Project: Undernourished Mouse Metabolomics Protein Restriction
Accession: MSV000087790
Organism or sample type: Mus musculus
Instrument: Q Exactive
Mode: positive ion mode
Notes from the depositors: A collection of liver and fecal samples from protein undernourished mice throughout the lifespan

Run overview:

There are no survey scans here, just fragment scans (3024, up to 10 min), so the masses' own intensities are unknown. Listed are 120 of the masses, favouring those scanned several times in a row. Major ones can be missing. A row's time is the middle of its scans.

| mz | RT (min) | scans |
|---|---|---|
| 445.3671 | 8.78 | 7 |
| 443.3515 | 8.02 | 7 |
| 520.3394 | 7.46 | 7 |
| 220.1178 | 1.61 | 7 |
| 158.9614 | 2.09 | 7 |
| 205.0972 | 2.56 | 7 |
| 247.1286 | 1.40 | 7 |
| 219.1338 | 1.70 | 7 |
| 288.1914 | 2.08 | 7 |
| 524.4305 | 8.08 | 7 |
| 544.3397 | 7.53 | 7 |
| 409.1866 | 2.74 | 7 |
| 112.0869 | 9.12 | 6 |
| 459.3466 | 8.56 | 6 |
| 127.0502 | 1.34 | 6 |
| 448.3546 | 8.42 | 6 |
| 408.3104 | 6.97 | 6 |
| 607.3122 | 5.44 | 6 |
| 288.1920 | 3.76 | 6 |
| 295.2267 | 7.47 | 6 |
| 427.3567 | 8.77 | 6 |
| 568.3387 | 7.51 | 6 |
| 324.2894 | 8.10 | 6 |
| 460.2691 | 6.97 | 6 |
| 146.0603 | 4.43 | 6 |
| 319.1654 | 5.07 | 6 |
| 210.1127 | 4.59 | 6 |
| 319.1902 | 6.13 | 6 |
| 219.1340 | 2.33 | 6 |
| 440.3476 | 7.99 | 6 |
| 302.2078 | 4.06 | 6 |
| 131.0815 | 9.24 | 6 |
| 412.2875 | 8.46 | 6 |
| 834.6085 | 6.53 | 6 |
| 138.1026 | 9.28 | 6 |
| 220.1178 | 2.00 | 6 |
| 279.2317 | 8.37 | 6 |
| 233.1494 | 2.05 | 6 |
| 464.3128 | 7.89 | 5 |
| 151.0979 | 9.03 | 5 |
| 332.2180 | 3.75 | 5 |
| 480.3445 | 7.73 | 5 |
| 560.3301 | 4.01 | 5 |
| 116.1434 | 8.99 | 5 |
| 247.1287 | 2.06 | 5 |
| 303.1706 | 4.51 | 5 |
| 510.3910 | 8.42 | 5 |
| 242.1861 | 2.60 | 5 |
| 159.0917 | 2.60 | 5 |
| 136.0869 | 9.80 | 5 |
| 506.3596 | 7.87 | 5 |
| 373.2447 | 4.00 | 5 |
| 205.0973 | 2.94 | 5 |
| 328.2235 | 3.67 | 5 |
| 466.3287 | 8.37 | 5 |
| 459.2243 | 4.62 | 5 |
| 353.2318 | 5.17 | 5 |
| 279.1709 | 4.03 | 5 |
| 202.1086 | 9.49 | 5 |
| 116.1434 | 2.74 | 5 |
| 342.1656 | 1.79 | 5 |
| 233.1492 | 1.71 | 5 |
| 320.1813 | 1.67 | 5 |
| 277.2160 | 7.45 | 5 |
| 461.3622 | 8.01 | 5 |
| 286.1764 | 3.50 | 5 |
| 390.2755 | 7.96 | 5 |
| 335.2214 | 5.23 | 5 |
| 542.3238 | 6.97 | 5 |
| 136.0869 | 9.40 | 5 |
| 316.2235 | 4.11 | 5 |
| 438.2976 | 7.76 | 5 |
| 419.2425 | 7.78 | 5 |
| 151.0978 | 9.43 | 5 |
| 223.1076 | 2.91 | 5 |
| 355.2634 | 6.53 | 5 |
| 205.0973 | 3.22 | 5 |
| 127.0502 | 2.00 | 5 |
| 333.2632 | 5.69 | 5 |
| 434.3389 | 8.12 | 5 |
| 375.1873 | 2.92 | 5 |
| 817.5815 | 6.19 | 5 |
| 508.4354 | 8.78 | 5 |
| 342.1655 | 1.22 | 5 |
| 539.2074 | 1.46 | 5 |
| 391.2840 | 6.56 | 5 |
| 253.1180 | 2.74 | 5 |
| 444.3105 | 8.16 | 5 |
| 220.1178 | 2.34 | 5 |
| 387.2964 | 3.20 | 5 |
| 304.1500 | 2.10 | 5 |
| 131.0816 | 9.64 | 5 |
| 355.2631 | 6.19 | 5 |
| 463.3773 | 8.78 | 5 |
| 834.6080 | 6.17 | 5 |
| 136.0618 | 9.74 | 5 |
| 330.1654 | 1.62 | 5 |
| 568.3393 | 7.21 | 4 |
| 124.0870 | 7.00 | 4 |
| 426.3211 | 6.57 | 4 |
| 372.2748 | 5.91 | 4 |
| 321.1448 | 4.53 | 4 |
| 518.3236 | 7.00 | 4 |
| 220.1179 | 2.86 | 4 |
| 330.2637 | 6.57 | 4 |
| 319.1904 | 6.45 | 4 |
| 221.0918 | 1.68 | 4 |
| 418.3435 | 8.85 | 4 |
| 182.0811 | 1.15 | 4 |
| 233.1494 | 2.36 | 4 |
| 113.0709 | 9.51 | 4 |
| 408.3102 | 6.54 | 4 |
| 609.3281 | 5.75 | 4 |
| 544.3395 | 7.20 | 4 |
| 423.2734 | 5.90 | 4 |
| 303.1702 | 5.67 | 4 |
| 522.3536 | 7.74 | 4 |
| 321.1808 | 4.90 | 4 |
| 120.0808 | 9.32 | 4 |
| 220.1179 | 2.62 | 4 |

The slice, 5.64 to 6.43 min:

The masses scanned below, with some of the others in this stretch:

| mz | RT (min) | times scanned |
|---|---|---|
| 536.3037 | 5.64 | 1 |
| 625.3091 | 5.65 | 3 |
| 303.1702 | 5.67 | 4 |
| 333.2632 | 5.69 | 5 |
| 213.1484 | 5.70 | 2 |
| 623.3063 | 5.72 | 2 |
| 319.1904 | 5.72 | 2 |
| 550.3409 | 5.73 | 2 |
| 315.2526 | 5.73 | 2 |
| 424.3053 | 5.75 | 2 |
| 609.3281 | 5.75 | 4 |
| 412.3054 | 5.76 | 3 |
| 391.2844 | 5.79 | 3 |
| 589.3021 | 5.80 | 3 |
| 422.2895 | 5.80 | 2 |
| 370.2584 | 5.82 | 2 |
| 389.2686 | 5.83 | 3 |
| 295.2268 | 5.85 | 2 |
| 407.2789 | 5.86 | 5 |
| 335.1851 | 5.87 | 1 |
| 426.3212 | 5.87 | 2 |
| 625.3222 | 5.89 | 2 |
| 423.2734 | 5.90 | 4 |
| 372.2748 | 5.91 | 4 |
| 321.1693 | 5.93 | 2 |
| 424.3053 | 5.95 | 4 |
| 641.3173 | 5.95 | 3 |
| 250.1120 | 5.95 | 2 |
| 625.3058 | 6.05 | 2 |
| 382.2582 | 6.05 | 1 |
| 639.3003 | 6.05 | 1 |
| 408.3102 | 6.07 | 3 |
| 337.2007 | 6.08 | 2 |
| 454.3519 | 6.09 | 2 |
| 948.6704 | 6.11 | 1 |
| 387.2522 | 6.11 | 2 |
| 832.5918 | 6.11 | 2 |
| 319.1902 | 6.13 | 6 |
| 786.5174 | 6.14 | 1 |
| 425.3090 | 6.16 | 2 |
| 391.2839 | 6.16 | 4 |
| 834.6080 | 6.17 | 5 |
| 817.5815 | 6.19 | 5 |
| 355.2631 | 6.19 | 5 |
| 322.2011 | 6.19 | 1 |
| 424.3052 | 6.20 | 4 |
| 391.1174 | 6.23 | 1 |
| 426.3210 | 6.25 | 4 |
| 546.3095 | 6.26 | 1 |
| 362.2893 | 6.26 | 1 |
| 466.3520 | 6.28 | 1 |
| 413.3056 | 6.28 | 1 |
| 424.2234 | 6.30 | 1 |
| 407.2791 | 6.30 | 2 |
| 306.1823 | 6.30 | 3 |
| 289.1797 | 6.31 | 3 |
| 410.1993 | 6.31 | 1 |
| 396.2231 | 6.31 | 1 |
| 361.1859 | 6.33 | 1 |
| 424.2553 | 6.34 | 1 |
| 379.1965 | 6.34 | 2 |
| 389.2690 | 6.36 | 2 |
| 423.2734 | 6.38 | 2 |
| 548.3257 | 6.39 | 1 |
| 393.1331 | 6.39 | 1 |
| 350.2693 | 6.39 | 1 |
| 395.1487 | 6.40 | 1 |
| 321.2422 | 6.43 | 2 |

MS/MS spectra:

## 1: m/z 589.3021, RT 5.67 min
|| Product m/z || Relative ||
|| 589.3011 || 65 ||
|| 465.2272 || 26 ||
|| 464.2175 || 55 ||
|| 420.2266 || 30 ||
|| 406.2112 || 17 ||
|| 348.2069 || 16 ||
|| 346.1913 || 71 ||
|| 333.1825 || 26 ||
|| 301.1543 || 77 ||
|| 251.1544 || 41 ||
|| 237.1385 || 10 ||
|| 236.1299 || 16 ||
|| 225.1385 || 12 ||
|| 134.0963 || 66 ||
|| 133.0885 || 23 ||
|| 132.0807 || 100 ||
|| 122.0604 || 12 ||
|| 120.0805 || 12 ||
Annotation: C33H41N4O6+; most likely C33H40N4O6 as [M+H]+. No structure assigned.
Peak formulas, by exact mass:
120.0805 C8H10N+
122.0604 C7H8NO+
132.0807 C9H10N+
134.0963 C9H12N+
225.1385 C15H17N2+
236.1299 C16H16N2+•
237.1385 C16H17N2+
251.1544 C17H19N2+
301.1543 C17H21N2O3+
333.1825 C21H23N3O+•
346.1913 C22H24N3O+
348.2069 C22H26N3O+
406.2112 C24H28N3O3+
420.2266 C25H30N3O3+
464.2175 C26H30N3O5+
465.2272 C28H33O6+
589.3011 precursor
Ranked candidates for C33H40N4O6 [M+H]+:
0.27 C=CC1=C(C)C(CC2=NC(=Cc3[nH]c(CC4NC(=O)C(C)=C4CC)c(C)c3CCC(=O)O)C(CCC(=O)O)=C2C)NC1=O
0.73 other

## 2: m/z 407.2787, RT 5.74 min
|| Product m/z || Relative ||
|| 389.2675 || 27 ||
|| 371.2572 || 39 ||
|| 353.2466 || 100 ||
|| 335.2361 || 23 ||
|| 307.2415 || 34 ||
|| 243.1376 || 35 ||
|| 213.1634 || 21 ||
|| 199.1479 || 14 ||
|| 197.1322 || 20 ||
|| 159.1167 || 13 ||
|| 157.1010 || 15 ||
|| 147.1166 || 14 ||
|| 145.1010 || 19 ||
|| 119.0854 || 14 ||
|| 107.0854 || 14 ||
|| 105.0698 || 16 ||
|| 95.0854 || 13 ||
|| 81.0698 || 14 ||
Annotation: [M+H]+, C24H38O5, CC(CCC(=O)O)C1CCC2C3C(O)CC4CC(O)CCC4(C)C3CC(=O)C12C, 3-alpha-7-beta-12-keto [level 2] A positional isomer or stereoisomer could give the same spectrum.
Peak formulas, by exact mass:
81.0698 C6H9+
95.0854 C7H11+
105.0698 C8H9+
107.0854 C8H11+
119.0854 C9H11+
145.1010 C11H13+
147.1166 C11H15+
157.1010 C12H13+
159.1167 C12H15+
197.1322 C15H17+
199.1479 C15H19+
213.1634 C16H21+
307.2415 C23H31+
335.2361 C24H31O+
353.2466 C24H33O2+ (loss of 3 H2O)
371.2572 C24H35O3+ (loss of 2 H2O)
389.2675 C24H37O4+ (loss of H2O)

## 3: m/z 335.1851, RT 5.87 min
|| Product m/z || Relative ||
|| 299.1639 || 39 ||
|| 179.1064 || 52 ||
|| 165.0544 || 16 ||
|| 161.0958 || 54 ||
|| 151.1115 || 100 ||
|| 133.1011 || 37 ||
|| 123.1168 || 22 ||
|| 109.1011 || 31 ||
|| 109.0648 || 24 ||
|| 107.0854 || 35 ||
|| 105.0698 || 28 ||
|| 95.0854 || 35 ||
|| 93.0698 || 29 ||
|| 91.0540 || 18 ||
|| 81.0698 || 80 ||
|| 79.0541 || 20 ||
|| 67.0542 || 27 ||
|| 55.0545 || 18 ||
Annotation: Composition C19H27O5+; not identified further.
Peak formulas, by exact mass:
55.0545 C4H7+
67.0542 C5H7+
79.0541 C6H7+
81.0698 C6H9+
91.0540 C7H7+
93.0698 C7H9+
95.0854 C7H11+
105.0698 C8H9+
107.0854 C8H11+
109.0648 C7H9O+
109.1011 C8H13+
123.1168 C9H15+
133.1011 C10H13+
151.1115 C10H15O+
161.0958 C11H13O+
165.0544 C9H9O3+
179.1064 C11H15O2+
299.1639 C19H23O3+ (loss of 2 H2O)

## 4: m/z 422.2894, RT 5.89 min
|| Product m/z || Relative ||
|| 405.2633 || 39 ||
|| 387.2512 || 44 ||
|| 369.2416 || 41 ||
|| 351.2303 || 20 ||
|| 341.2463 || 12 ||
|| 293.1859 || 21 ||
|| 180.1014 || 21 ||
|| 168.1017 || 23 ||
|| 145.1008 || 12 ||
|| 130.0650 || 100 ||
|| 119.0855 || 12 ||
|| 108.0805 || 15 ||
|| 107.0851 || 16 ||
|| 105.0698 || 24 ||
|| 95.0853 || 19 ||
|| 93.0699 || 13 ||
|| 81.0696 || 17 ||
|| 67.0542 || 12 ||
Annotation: Composition C24H40NO5+; not identified further. Class: Steroids and steroid derivatives.
Peak formulas, by exact mass:
67.0542 C5H7+
81.0696 C6H9+
93.0699 C7H9+
95.0853 C7H11+
105.0698 C8H9+
107.0851 C8H11+
119.0855 C9H11+
145.1008 C11H13+
168.1017 C9H14NO2+
180.1014 C10H14NO2+
341.2463 C23H33O2+
351.2303 C24H31O2+
369.2416 C24H33O3+ (loss of 2 H2O + NH3)
387.2512 C24H35O4+ (loss of H2O + NH3)
405.2633 C24H37O5+ (loss of NH3)

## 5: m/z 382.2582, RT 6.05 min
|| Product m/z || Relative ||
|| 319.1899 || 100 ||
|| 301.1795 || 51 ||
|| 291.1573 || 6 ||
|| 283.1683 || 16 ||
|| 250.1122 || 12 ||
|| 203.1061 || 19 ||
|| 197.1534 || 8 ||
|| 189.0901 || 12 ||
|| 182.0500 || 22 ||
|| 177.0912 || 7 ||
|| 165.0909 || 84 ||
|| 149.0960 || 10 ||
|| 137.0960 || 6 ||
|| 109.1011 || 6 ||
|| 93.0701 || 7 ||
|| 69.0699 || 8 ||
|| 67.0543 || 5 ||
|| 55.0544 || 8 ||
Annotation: Composition C21H36NO5+; not identified further.
Peak formulas, by exact mass:
55.0544 C4H7+
67.0543 C5H7+
69.0699 C5H9+
93.0701 C7H9+
109.1011 C8H13+
137.0960 C9H13O+
149.0960 C10H13O+
165.0909 C10H13O2+
177.0912 C11H13O2+
189.0901 C12H13O2+
197.1534 C12H21O2+
203.1061 C13H15O2+
283.1683 C19H23O2+
301.1795 C19H25O3+
319.1899 C19H27O4+

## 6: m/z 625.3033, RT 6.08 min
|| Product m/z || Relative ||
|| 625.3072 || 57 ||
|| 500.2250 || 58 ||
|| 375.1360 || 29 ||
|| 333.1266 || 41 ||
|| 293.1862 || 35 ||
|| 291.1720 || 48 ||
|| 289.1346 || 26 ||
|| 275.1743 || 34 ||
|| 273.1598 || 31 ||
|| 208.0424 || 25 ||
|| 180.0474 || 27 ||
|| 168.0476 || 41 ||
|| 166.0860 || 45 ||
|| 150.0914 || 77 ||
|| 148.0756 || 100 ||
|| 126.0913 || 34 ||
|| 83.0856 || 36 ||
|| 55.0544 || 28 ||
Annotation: C33H45N4O6S+; most likely C33H44N4O6S as [M+H]+. No structure assigned.
Peak formulas, by exact mass:
55.0544 C4H7+
83.0856 C6H11+
126.0913 C7H12NO+
148.0756 C9H10NO+
150.0914 C9H12NO+
166.0860 C9H12NO2+
168.0476 C8H10NOS+
180.0474 C9H10NOS+
208.0424 C10H10NO2S+
273.1598 C16H21N2O2+
275.1743 C16H23N2O2+
291.1720 C19H21N3+•
293.1862 C16H25N2O3+
375.1360 C19H23N2O4S+
500.2250 C31H34NO3S+
625.3072 precursor

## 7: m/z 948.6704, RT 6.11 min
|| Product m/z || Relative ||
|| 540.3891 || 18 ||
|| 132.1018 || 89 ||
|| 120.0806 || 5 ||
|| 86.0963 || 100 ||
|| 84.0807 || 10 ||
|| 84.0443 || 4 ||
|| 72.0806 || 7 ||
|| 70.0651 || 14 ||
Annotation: Low-mass fragments fit 132.1018 C6H14NO2+, 86.0963 C5H12N+, 84.0807 C5H10N+, 72.0806 C4H10N+, 70.0651 C4H8N+.

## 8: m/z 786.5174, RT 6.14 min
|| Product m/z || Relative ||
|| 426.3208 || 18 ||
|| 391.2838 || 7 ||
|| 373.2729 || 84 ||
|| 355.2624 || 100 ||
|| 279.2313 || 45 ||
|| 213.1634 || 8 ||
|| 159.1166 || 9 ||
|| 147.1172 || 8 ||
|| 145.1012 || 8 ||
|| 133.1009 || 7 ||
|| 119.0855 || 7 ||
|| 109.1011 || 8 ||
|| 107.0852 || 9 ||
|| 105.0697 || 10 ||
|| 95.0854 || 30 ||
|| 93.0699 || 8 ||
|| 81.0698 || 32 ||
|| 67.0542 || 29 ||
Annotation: Low-mass fragments fit 159.1166 C12H15+, 147.1172 C11H15+, 145.1012 C11H13+, 133.1009 C10H13+, 119.0855 C9H11+, 109.1011 C8H13+, 107.0852 C8H11+, 105.0697 C8H9+, 95.0854 C7H11+, 93.0699 C7H9+, 81.0698 C6H9+, 67.0542 C5H7+.

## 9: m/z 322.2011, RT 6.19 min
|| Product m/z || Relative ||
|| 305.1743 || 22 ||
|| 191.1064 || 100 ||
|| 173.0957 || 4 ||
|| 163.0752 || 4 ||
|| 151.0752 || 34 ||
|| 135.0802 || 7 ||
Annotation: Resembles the [M+H]+ spectrum of [4-(4-methoxyphenyl)oxan-4-yl]-piperidin-1-ylmethanone (COc1ccc(C2(C(=O)N3CCCCC3)CCOCC2)cc1, m/z 304.1907); the precursor differs by +H2O. That gives C18H28NO4+. The link is tentative.
Peak formulas, by exact mass:
135.0802 C9H11O+
151.0752 C9H11O2+
163.0752 C10H11O2+
173.0957 C12H13O+
191.1064 C12H15O2+

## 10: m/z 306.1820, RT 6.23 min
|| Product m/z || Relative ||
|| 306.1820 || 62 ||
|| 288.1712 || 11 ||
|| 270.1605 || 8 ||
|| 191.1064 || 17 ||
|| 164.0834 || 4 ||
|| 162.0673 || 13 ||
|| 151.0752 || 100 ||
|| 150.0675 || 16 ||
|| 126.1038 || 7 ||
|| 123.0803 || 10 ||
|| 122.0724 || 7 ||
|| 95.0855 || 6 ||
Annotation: Tentative formulas, best first: C16H24N3O3+, score 0.42. Losses from the precursor: H2O to 288.1712. Low-mass fragments fit 123.0803 C8H11O+, 95.0855 C7H11+.

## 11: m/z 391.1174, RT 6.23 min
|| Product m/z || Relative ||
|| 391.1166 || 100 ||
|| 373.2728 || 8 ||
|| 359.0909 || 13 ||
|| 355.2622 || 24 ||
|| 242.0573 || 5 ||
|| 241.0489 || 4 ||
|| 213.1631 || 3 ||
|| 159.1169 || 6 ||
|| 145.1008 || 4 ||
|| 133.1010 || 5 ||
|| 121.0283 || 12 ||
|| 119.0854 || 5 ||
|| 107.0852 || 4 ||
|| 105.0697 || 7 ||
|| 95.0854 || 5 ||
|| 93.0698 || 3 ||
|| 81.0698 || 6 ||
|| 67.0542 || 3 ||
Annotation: Ion formula probably C23H19O6+. Another ion of the same compound would help confirm this.
Peak formulas, by exact mass:
67.0542 C5H7+
81.0698 C6H9+
93.0698 C7H9+
95.0854 C7H11+
105.0697 C8H9+
107.0852 C8H11+
119.0854 C9H11+
121.0283 C7H5O2+
145.1008 C11H13+
241.0489 C14H9O4+
242.0573 C14H10O4+•
359.0909 C22H15O5+ (loss of CH4O)
391.1166 precursor

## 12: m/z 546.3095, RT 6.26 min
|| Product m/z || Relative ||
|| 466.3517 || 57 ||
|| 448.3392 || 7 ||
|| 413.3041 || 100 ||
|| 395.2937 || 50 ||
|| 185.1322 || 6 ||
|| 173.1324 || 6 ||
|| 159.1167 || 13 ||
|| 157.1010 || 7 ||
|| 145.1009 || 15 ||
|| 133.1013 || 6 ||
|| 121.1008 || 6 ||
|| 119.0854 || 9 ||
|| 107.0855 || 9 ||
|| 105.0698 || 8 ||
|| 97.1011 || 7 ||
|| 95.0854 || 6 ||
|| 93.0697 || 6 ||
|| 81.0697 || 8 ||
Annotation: Composition C27H48NO8S+; not identified further.

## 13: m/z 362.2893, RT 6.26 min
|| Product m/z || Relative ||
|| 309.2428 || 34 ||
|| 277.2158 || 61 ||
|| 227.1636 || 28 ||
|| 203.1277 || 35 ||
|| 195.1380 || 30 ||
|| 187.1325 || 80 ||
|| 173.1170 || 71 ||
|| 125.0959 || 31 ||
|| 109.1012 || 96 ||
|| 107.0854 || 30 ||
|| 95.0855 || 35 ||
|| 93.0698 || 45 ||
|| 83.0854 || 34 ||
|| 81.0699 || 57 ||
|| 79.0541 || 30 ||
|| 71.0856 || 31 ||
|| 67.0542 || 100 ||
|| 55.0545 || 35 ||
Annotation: C19H40NO5+; most likely C19H36O5 as [M+NH4]+. No structure assigned. Class: Fatty Acyls.
Peak formulas, by exact mass:
55.0545 C4H7+
67.0542 C5H7+
71.0856 C5H11+
79.0541 C6H7+
81.0699 C6H9+
83.0854 C6H11+
93.0698 C7H9+
95.0855 C7H11+
107.0854 C8H11+
109.1012 C8H13+
125.0959 C8H13O+
173.1170 C9H17O3+
187.1325 C10H19O3+
195.1380 C12H19O2+
203.1277 C10H19O4+
277.2158 C18H29O2+
309.2428 C19H33O3+ (loss of 2 H2O + NH3)

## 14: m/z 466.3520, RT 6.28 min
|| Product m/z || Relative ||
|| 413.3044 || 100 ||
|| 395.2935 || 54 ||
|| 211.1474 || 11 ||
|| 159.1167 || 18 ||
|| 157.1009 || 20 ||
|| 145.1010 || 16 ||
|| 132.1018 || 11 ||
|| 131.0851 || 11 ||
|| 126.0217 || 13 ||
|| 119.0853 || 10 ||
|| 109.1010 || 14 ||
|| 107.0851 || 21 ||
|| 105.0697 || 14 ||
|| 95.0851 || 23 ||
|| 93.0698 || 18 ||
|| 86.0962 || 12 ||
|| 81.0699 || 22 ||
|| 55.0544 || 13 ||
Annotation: Composition C27H48NO5+; not identified further. Class: Steroids and steroid derivatives.
Peak formulas, by exact mass:
55.0544 C4H7+
81.0699 C6H9+
93.0698 C7H9+
95.0851 C7H11+
105.0697 C8H9+
107.0851 C8H11+
109.1010 C8H13+
119.0853 C9H11+
131.0851 C10H11+
145.1010 C11H13+
157.1009 C12H13+
159.1167 C12H15+
211.1474 C16H19+
395.2935 C27H39O2+
413.3044 C27H41O3+ (loss of 2 H2O + NH3)

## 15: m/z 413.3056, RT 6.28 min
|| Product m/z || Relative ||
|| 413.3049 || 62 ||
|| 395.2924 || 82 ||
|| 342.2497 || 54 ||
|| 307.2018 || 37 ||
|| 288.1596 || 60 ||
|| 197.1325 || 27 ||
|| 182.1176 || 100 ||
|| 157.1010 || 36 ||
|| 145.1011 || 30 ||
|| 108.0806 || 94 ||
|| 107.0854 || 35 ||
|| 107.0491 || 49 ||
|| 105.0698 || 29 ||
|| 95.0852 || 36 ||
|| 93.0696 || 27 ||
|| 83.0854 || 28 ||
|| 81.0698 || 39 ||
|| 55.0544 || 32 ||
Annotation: Ion formula probably C27H41O3+.
Peak formulas, by exact mass:
55.0544 C4H7+
81.0698 C6H9+
83.0854 C6H11+
93.0696 C7H9+
95.0852 C7H11+
105.0698 C8H9+
107.0491 C7H7O+
107.0854 C8H11+
145.1011 C11H13+
157.1010 C12H13+
197.1325 C15H17+
395.2924 C27H39O2+ (loss of H2O)
413.3049 precursor
Ranked candidates for C27H40O3 [M+H]+:
0.47 Calcipotriol, C=C1C(=CC=C2CCCC3(C)C2CCC3C(C)C=CC(O)C2CC2)CC(O)CC1O
0.53 other

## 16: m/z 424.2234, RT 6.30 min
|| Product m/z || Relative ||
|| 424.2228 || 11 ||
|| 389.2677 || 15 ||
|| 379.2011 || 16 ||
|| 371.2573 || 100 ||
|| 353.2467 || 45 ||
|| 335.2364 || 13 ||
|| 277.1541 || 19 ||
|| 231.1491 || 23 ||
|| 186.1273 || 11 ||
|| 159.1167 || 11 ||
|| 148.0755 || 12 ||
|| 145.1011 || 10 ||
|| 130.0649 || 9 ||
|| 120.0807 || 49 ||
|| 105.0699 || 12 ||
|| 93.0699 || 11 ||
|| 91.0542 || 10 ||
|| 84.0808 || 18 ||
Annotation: Ion formula probably C24H30N3O4+. This scan alone may not settle the call.
Peak formulas, by exact mass:
84.0808 C5H10N+
91.0542 C7H7+
93.0699 C7H9+
105.0699 C8H9+
120.0807 C8H10N+
130.0649 C9H8N+
145.1011 C11H13+
148.0755 C9H10NO+
159.1167 C12H15+
186.1273 C13H16N+
231.1491 C14H19N2O+
277.1541 C15H21N2O3+
335.2364 C22H29N3+•
379.2011 C23H27N2O3+ (loss of CH3NO)
424.2228 precursor

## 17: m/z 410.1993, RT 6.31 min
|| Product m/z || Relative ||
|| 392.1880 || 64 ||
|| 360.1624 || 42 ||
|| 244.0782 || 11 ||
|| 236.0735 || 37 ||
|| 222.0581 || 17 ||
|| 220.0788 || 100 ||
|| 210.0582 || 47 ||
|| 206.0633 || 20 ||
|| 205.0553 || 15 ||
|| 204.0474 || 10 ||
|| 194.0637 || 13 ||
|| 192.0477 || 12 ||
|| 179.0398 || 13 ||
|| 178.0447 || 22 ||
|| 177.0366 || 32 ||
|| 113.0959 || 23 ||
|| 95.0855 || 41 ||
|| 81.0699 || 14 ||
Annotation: Ion formula probably C21H32NO5S+.
Peak formulas, by exact mass:
81.0699 C6H9+
95.0855 C7H11+
113.0959 C7H13O+
177.0366 C10H9OS+
178.0447 C10H10OS+•
179.0398 C9H9NOS+•
192.0477 C10H10NOS+
194.0637 C10H12NOS+
204.0474 C11H10NOS+
205.0553 C11H11NOS+•
206.0633 C11H12NOS+
210.0582 C10H12NO2S+
220.0788 C12H14NOS+
222.0581 C11H12NO2S+
236.0735 C12H14NO2S+
360.1624 C20H26NO3S+
392.1880 C21H30NO4S+ (loss of H2O)

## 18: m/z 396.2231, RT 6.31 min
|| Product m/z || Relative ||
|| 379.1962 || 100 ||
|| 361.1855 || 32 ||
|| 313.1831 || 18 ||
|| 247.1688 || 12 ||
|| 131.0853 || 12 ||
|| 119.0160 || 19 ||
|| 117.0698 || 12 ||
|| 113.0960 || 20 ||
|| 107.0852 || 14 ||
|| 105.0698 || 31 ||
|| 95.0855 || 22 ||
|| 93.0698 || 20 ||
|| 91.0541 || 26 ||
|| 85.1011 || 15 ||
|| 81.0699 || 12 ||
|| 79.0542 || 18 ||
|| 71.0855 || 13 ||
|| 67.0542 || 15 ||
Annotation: Tentative formulas, best first: C17H34NO9+, score 0.86. The first would be C17H30O9 as [M+NH4]+. Under C17H34NO9+: assigned ions: 379.1962 C17H31O9+, 361.1855 C17H29O8+, 247.1688 C16H23O2+, 131.0853 C10H11+, 117.0698 C9H9+, 113.0960 C7H13O+, 107.0852 C8H11+, 105.0698 C8H9+, 95.0855 C7H11+, 93.0698 C7H9+, 91.0541 C7H7+, 85.1011 C6H13+, 81.0699 C6H9+, 79.0542 C6H7+, 71.0855 C5H11+, 67.0542 C5H7+. Losses from the precursor: NH3 to 379.1962, H2O + NH3 to 361.1855.

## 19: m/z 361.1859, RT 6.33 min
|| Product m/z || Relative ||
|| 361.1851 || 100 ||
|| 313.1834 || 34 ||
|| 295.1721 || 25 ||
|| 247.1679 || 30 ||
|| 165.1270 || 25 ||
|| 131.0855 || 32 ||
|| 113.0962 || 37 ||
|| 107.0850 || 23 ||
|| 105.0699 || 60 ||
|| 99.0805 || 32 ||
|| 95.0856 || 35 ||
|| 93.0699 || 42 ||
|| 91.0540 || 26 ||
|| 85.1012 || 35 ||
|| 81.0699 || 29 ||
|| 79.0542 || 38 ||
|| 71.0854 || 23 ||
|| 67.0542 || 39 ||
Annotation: Tentative formulas, best first: C18H33O3S2+, score 0.62. Under C18H33O3S2+: fragments: 313.1834 C17H29O3S+, 295.1721 C17H27O2S+, 165.1270 C11H17O+, 131.0855 C10H11+, 113.0962 C7H13O+, 107.0850 C8H11+, 105.0699 C8H9+, 99.0805 C6H11O+, 95.0856 C7H11+, 93.0699 C7H9+, 91.0540 C7H7+, 85.1012 C6H13+, 81.0699 C6H9+, 79.0542 C6H7+, 71.0854 C5H11+, 67.0542 C5H7+. Losses from the precursor: CH4S to 313.1834.

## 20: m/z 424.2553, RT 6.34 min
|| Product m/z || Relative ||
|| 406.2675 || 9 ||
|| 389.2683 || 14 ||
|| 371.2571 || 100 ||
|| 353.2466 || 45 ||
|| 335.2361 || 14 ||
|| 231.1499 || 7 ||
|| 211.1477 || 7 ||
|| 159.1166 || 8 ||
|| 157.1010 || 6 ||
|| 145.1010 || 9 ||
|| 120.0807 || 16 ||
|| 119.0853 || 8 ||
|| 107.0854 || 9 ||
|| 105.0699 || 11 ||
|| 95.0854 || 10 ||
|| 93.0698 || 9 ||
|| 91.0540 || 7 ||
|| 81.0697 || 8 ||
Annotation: Low-mass fragments fit 159.1166 C12H15+, 157.1010 C12H13+, 145.1010 C11H13+, 120.0807 C8H10N+, 119.0853 C9H11+, 107.0854 C8H11+, 105.0699 C8H9+, 95.0854 C7H11+, 93.0698 C7H9+, 91.0540 C7H7+, 81.0697 C6H9+.

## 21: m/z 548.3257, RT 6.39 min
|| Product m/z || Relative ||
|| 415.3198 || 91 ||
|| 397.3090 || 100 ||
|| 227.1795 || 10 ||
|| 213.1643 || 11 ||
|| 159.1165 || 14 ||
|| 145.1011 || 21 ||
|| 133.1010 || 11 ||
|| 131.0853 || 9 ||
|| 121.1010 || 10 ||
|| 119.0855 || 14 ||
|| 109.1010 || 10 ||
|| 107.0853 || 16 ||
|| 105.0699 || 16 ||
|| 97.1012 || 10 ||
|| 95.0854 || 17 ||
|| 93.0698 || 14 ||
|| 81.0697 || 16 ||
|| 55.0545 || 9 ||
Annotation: C27H50NO8S+; most likely C27H46O8S as [M+NH4]+. No structure assigned.

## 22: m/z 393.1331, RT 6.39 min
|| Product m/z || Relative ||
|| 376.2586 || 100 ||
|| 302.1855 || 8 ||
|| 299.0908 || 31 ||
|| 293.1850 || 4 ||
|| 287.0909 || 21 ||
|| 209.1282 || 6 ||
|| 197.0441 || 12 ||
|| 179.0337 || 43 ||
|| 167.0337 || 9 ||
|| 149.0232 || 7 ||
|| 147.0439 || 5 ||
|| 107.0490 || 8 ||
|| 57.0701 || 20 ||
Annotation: Composition C23H21O6+; not identified further. Class: Diarylheptanoids.
Peak formulas, by exact mass:
57.0701 C4H9+
107.0490 C7H7O+
147.0439 C9H7O2+
149.0232 C8H5O3+
167.0337 C8H7O4+
179.0337 C9H7O4+
197.0441 C9H9O5+
287.0909 C16H15O5+
299.0908 C17H15O5+ (loss of C6H6O)

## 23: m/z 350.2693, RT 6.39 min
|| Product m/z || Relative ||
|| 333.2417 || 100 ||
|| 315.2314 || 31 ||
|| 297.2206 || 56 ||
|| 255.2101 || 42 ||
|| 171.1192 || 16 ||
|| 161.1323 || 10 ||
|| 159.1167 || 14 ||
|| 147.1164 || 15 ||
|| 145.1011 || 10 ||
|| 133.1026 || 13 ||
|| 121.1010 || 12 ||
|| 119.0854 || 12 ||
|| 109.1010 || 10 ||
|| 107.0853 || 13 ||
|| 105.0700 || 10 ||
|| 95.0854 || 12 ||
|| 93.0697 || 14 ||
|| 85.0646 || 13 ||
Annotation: Level 3: related to the [M+NH4]+ ion of Digitoxigenin, CC12CCC(O)CC1CCC1C2CCC2(C)C(C3=CC(=O)OC3)CCC12O, with -C2H2O (-42.0106 Da). That gives C21H32O3 ([M+NH4]+). The scaffold is a hypothesis.
Peak formulas, by exact mass:
93.0697 C7H9+
95.0854 C7H11+
105.0700 C8H9+
107.0853 C8H11+
109.1010 C8H13+
119.0854 C9H11+
121.1010 C9H13+
145.1011 C11H13+
159.1167 C12H15+
297.2206 C21H29O+ (loss of 2 H2O + NH3)
315.2314 C21H31O2+ (loss of H2O + NH3)
333.2417 C21H33O3+ (loss of NH3)

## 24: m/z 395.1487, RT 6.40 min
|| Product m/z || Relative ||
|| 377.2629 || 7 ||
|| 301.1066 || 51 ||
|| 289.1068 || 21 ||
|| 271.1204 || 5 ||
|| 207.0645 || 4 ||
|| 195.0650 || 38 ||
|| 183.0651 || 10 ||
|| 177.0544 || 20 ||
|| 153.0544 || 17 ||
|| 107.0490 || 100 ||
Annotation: Tentatively COc1cc(O)c(Cc2ccccc2O)c(O)c1C(=O)CCc1ccc(O)cc1 (C23H22O6, [M+H]+).
Peak formulas, by exact mass:
107.0490 C7H7O+
153.0544 C8H9O3+
177.0544 C10H9O3+
183.0651 C9H11O4+
195.0650 C10H11O4+
207.0645 C11H11O4+
289.1068 C16H17O5+
301.1066 C17H17O5+ (loss of C6H6O)
Ranked candidates for C23H22O6 [M+H]+:
0.60 COc1cc(O)c(Cc2ccccc2O)c(O)c1C(=O)CCc1ccc(O)cc1
0.40 other

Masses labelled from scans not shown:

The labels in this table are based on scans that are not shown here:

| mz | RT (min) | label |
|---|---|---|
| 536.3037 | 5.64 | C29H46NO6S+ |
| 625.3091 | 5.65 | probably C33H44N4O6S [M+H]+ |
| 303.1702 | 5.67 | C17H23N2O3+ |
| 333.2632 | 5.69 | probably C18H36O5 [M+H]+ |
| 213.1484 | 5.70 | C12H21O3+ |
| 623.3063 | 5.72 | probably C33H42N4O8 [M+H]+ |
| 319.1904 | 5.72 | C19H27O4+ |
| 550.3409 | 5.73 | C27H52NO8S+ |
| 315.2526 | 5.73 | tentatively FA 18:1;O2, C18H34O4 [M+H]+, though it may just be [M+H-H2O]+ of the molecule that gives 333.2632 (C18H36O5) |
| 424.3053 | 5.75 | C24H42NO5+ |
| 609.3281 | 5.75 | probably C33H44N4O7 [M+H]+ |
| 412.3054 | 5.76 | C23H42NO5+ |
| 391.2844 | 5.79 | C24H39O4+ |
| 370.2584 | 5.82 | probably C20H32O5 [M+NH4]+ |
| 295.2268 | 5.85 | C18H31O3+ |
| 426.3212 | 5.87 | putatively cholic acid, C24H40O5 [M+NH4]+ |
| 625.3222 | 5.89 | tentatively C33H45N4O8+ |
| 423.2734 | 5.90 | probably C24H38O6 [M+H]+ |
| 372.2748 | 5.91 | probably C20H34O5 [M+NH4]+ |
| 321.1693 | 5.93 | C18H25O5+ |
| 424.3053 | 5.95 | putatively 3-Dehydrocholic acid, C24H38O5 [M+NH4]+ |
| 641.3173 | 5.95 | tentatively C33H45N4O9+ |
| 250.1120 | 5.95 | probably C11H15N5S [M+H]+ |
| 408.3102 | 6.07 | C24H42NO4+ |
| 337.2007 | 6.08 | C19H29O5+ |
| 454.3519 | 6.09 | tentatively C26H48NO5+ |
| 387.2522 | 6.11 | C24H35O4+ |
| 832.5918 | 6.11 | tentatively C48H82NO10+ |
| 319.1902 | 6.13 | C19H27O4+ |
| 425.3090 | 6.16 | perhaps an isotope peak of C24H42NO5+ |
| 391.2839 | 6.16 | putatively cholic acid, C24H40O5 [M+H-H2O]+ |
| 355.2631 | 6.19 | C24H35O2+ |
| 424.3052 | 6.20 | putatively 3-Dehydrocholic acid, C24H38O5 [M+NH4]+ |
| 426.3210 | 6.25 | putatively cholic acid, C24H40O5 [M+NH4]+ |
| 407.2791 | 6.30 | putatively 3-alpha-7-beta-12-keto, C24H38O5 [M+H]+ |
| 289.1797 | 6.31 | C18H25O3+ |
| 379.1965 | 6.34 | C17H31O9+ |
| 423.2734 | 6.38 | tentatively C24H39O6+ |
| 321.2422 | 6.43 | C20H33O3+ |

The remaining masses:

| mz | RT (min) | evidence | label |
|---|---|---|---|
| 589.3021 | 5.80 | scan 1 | probably C33H40N4O6 [M+H]+ |
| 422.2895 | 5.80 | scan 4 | C24H40NO5+ |
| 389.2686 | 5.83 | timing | probably [M+H-H2O]+ of the molecule that gives 407.2789 (putatively 3-alpha-7-beta-12-keto) |
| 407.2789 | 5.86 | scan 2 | putatively 3-alpha-7-beta-12-keto, C24H38O5 [M+H]+ |
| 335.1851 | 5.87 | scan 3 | C19H27O5+ |
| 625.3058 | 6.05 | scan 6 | probably C33H44N4O6S [M+H]+ |
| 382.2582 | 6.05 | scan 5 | C21H36NO5+ |
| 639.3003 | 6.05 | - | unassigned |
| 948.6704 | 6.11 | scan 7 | unassigned |
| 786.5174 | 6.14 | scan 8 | unassigned |
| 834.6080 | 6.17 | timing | probably [2M+NH4]+ of the molecule that gives 426.3210 (putatively cholic acid) |
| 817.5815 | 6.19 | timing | probably [2M+H]+ of the molecule that gives 426.3210 (putatively cholic acid) |
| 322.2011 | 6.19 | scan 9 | C18H28NO4+ |
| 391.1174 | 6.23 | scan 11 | tentatively C23H19O6+ |
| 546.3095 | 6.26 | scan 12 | probably C27H48NO8S+ |
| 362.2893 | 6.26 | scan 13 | probably C19H36O5 [M+NH4]+ |
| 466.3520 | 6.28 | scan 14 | C27H48NO5+ |
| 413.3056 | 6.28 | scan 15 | tentatively C27H41O3+ |
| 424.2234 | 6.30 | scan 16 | tentatively C24H30N3O4+ |
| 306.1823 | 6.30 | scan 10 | unassigned |
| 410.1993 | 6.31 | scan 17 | tentatively C21H32NO5S+ |
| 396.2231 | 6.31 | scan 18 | unassigned |
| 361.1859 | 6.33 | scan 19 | unassigned |
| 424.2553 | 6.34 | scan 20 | unassigned |
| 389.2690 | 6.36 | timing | probably [M+H-H2O]+ of the molecule that gives 407.2791 (putatively 3-alpha-7-beta-12-keto) |
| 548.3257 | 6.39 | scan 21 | probably C27H46O8S [M+NH4]+ |
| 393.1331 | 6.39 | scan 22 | C23H21O6+ |
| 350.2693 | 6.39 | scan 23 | probably C21H32O3 [M+NH4]+ |
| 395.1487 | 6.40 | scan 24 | tentatively COc1cc(O)c(Cc2ccccc2O)c(O)c1C(=O)CCc1ccc(O)cc1, C23H22O6 [M+H]+ |

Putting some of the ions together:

- At 5.86 min, 2 masses probably come from one molecule, putatively 3-alpha-7-beta-12-keto (C24H38O5): 407.2789 [M+H]+ and 389.2686 [M+H-H2O]+.
- At 6.25 min, 3 masses probably come from one molecule, putatively cholic acid (C24H40O5): 426.3210 [M+NH4]+, 817.5815 [2M+H]+ and 834.6080 [2M+NH4]+.
- At 6.30 min, 2 masses probably come from one molecule, putatively 3-alpha-7-beta-12-keto (C24H38O5): 407.2791 [M+H]+ and 389.2690 [M+H-H2O]+.